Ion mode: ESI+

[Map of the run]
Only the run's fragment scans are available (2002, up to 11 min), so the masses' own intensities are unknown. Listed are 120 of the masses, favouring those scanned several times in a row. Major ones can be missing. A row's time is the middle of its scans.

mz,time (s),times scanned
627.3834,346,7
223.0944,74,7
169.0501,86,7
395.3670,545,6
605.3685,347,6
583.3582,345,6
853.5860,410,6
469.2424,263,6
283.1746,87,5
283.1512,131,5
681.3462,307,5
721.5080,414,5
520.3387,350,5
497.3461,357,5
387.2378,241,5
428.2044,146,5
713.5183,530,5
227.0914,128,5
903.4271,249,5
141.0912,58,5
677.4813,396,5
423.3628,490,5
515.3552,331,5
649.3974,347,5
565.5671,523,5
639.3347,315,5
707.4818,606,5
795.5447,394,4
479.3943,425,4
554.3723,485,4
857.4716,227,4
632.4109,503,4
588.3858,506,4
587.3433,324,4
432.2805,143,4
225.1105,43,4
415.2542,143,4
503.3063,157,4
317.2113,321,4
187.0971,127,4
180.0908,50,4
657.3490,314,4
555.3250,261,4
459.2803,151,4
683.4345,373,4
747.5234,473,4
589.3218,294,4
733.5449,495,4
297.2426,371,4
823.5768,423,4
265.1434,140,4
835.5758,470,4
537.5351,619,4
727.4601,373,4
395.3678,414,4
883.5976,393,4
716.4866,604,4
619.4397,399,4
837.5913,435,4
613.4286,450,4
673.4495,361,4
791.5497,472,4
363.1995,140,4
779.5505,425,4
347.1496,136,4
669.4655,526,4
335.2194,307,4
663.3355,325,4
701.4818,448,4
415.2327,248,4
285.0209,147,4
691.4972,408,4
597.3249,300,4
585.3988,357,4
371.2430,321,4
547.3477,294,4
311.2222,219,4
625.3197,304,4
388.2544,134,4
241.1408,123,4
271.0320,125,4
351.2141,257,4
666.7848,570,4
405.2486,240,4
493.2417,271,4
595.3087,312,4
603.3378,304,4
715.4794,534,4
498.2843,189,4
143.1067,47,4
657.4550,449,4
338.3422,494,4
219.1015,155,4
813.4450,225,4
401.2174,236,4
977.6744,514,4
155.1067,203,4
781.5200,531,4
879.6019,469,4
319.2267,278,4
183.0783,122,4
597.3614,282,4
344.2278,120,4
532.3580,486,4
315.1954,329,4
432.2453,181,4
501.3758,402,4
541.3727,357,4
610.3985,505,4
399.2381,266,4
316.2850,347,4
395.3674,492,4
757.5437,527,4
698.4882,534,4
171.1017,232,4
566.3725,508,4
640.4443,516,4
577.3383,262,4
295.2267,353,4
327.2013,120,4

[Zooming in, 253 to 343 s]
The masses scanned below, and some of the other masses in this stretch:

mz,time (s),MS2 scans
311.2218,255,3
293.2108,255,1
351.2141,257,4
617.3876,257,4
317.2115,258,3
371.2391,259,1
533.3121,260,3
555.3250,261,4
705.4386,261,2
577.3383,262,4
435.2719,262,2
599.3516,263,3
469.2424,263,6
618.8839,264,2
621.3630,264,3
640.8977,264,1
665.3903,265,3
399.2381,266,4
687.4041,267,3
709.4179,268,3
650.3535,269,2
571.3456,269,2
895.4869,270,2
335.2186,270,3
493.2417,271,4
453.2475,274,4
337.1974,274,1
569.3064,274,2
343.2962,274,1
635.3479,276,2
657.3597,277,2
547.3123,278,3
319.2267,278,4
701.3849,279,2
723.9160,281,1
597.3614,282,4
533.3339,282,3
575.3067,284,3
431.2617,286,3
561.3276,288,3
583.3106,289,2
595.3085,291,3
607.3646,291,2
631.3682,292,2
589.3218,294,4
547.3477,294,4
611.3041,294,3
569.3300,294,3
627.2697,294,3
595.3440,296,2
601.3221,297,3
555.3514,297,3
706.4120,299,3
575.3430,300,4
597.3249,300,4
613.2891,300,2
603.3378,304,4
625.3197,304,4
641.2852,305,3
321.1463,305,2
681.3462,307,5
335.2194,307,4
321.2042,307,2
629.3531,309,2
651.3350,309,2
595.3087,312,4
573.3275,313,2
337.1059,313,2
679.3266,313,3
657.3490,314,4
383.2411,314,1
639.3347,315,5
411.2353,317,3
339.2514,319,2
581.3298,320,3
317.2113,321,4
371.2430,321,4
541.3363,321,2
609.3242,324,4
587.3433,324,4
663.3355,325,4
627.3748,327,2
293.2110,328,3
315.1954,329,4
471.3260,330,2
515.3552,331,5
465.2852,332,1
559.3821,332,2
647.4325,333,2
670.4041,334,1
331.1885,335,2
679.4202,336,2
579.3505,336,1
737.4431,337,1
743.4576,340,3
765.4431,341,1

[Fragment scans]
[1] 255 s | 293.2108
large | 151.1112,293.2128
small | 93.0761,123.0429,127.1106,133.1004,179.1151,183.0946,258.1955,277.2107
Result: Low-mass fragments fit 133.1004 C10H13+. Formula: undetermined. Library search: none.

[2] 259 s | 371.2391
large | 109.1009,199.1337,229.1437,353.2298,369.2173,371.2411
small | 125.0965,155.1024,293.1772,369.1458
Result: Low-mass fragments fit 125.0965 C8H13O+, 109.1009 C8H13+. Formula: undetermined. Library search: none.

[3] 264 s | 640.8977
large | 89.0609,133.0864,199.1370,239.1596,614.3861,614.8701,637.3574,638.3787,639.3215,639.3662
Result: Low-mass fragments fit 133.0864 C6H13O3+. Commonly read as 133.0864 (polyethylene glycol unit), though other structures fit. Formula: undetermined. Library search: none.

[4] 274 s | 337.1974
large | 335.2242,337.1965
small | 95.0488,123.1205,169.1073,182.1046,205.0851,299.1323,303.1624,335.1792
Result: Low-mass fragments fit 169.1073 C7H13N4O+, 95.0488 C6H7O+. Formula: undetermined. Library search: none.

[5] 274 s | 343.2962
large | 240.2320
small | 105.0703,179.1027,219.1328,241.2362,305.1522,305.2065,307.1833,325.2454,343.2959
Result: The ion is C19H39N2O3+. Estimated probability 0.97.

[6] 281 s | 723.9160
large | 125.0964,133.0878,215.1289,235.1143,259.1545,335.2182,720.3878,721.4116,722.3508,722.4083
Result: Low-mass fragments fit 125.0964 C8H13O+. Formula: undetermined. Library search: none.

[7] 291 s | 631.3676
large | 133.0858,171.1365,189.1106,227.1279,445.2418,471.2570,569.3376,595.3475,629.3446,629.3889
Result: Precursor loses 2 H2O to 595.3475. Best ion formula, uncertain: C32H55O12+. A better scan would help confirm this.

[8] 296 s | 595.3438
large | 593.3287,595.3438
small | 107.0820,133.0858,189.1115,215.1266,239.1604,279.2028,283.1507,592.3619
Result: Best ion formula, uncertain: C30H52NaO10+. Another ion of the same compound would help confirm this.

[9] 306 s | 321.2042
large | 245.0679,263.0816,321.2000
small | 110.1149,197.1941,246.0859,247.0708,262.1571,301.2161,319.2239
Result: Formula: undetermined. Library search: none.

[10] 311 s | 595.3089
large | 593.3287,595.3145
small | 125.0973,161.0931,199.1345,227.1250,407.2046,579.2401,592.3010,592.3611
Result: Formula: undetermined. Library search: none.

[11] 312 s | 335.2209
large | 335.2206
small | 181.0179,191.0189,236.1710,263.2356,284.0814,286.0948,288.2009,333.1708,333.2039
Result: Best ion formula, uncertain: C20H31O4+.

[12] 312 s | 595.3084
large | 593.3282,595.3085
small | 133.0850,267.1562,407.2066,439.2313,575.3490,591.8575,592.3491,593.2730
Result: Best ion formula, uncertain: C30H44N4NaO7+. Another ion of the same compound would help confirm this.

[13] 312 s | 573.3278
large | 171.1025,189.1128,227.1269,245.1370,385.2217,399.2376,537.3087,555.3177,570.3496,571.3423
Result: Precursor loses H2O to 555.3177. Best ion formula, uncertain: C30H45N4O7+. A better scan would help confirm this. Estimated probability 0.74.

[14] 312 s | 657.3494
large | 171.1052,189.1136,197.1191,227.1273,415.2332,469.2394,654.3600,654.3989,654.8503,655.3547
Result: Formula: undetermined. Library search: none.

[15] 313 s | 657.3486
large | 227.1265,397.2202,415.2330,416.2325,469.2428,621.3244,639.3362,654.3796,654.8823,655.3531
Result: Precursor loses H2O to 639.3362. Formula: undetermined. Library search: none.

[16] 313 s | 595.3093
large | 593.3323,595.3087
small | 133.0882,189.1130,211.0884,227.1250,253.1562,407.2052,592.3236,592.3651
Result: Best ion formula, uncertain: C30H44N4NaO7+. Another ion of the same compound would help confirm this. Estimated probability 0.72.

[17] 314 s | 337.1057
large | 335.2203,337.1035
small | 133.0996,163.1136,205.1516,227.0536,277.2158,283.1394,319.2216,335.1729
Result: Best ion formula, uncertain: C18H18NaO5+. A better scan would help confirm this. Much of the strong signal is not assigned to this ion.

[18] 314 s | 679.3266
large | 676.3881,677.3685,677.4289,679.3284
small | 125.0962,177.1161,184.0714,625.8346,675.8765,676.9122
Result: Low-mass fragments fit 125.0962 C8H13O+. Formula: undetermined. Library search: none.

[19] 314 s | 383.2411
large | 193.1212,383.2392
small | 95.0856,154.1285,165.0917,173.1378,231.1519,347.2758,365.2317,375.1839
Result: Low-mass fragments fit 95.0856 C7H11+. Ranked ion formulas (unconfirmed): C21H35O6+ 0.14. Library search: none.

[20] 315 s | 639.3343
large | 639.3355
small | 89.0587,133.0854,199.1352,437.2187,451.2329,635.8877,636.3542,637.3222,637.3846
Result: Best ion formula, uncertain: C31H52NaO12+. A better scan would help confirm this.

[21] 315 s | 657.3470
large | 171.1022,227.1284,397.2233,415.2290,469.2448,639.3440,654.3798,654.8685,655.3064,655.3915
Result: Formula: undetermined. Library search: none.

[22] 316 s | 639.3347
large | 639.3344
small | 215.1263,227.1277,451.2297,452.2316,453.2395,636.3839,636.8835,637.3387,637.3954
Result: Best ion formula, uncertain: C31H52NaO12+. A better scan would help confirm this.

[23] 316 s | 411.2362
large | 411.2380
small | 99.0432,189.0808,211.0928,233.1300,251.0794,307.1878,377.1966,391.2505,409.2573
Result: Best ion formula, uncertain: C22H35O7+. A better scan would help confirm this.

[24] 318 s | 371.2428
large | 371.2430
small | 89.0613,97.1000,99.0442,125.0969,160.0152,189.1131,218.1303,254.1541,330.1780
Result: Low-mass fragments fit 99.0442 C5H7O2+. Formula: undetermined. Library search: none.

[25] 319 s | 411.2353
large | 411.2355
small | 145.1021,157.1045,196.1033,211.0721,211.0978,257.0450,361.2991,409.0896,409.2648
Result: Best ion formula, uncertain: C22H35O7+. A better scan would help confirm this.

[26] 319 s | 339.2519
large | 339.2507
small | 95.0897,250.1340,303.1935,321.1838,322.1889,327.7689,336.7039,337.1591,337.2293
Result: The ion is C20H35O4+. A better scan would help confirm this.

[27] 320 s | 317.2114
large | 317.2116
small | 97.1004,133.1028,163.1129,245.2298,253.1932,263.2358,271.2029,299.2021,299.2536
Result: The ion is C20H29O3+.

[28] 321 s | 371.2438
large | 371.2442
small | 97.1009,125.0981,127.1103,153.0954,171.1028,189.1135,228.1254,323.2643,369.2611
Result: Best ion formula, uncertain: C20H35O6+. A better scan would help confirm this.

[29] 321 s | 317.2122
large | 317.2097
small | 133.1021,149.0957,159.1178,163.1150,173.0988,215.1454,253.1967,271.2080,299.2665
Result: Precursor loses CH2O2 + H2O to 253.1967. The ion is C20H29O3+. A better scan would help confirm this.

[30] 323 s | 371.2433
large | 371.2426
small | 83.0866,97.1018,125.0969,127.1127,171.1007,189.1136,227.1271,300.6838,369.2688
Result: Formula: undetermined. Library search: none.

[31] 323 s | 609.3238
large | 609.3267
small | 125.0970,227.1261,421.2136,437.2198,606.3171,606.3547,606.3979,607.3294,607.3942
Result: Best ion formula, uncertain: C30H50NaO11+. Another ion of the same compound would help confirm this.

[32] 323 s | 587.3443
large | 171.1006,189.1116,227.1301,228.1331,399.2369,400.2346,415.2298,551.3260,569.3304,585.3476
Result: Best ion formula, uncertain: C30H51O11+. A better scan would help confirm this.

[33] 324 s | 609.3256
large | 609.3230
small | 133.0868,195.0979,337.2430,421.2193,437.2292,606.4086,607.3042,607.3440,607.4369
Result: Best ion formula, uncertain: C30H50NaO11+. Another ion of the same compound would help confirm this.

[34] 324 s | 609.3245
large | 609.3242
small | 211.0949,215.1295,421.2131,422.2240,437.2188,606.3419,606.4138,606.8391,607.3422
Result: Best ion formula, uncertain: C30H50NaO11+. Another ion of the same compound would help confirm this.

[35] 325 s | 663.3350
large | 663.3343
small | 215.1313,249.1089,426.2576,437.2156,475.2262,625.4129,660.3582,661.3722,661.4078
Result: Best ion formula, uncertain: C33H52NaO12+. A better scan would help confirm this.

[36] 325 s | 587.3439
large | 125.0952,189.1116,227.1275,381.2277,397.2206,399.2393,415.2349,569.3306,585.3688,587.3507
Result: Precursor loses H2O to 569.3306. Peaks explained: 569.3306 C30H49O10+, 397.2206 C21H33O7+, 227.1275 C12H19O4+. Best ion formula, uncertain: C30H51O11+. Estimated probability 0.85.

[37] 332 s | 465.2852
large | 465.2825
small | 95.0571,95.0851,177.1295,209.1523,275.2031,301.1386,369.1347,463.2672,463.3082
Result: Best ion formula, uncertain: C26H41O7+.

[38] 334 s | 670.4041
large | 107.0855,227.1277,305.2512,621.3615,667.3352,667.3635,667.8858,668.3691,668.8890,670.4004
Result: Low-mass fragments fit 107.0855 C8H11+. Formula: undetermined. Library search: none.

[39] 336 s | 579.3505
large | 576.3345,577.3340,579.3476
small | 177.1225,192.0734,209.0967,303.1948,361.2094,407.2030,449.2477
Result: Formula: undetermined. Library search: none.

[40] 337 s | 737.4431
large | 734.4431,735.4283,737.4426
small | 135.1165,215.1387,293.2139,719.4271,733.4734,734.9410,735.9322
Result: Best ion formula, uncertain: C40H65O12+. A better scan would help confirm this.

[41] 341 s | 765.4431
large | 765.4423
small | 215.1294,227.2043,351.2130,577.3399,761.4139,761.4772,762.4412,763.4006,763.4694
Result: Formula: undetermined. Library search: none.

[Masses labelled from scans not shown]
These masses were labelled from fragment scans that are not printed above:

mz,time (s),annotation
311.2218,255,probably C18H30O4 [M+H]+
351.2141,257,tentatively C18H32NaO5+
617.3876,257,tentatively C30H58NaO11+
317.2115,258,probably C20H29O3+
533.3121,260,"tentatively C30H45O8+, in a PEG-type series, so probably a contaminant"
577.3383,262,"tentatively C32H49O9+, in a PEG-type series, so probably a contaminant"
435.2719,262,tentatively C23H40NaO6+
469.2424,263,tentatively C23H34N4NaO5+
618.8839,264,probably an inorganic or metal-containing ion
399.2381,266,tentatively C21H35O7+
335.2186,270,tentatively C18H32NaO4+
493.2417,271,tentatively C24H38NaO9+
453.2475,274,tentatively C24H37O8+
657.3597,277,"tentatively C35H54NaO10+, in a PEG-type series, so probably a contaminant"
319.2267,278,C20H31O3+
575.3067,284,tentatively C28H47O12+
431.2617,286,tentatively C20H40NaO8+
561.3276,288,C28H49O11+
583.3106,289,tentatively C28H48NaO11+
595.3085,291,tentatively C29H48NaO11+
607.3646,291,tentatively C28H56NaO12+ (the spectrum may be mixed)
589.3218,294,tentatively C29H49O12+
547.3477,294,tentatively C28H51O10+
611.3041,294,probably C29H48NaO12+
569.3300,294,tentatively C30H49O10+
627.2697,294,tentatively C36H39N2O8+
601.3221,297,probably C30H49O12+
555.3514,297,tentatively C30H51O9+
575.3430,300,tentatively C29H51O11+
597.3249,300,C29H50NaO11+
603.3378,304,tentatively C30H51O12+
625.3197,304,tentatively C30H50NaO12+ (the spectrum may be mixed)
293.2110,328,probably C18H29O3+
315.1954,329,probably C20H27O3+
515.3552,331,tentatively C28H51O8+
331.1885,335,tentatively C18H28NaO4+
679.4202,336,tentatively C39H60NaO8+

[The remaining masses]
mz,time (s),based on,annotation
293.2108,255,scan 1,no label
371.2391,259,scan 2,no label
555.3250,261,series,"probably a PEG-type polymer or detergent, one of a series with steps of C2H4O"
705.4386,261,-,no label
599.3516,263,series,"probably a PEG-type polymer or detergent, one of a series with steps of C2H4O"
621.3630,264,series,"probably a PEG-type polymer or detergent, one of a series with steps of C2H4O"
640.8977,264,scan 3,no label
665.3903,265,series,"probably a PEG-type polymer or detergent, one of a series with steps of C2H4O"
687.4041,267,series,"probably a PEG-type polymer or detergent, one of a series with steps of C2H4O"
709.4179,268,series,"probably a PEG-type polymer or detergent, one of a series with steps of C2H4O"
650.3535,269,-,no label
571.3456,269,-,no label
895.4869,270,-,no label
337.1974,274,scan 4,no label
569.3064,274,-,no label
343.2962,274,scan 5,C19H39N2O3+
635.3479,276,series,"probably a PEG-type polymer or detergent, one of a series with steps of C2H4O"
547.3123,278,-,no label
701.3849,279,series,"probably a PEG-type polymer or detergent, one of a series with steps of C2H4O"
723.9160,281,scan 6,no label
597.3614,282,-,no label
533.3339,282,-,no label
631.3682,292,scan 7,tentatively C32H55O12+
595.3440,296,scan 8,tentatively C30H52NaO10+
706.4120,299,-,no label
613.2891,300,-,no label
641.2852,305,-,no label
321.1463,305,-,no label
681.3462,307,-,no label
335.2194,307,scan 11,tentatively C20H31O4+
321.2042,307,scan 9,no label
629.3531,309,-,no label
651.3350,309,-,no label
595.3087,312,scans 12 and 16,tentatively C30H44N4NaO7+
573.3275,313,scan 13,tentatively C30H45N4O7+
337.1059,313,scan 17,tentatively C18H18NaO5+ (the spectrum may be mixed)
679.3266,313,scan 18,no label
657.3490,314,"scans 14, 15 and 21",no label
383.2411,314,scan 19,no label
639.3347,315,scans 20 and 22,tentatively C31H52NaO12+
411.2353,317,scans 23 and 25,tentatively C22H35O7+
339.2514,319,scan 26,probably C20H35O4+
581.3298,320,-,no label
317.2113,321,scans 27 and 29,probably C20H29O3+
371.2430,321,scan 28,tentatively C20H35O6+
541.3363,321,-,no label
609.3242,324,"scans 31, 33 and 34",tentatively C30H50NaO11+
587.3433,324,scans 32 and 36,tentatively C30H51O11+
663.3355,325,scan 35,tentatively C33H52NaO12+
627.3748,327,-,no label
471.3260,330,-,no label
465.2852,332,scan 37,tentatively C26H41O7+
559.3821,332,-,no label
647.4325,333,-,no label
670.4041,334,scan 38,no label
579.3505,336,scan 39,no label
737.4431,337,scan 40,tentatively C40H65O12+
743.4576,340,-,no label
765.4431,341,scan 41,no label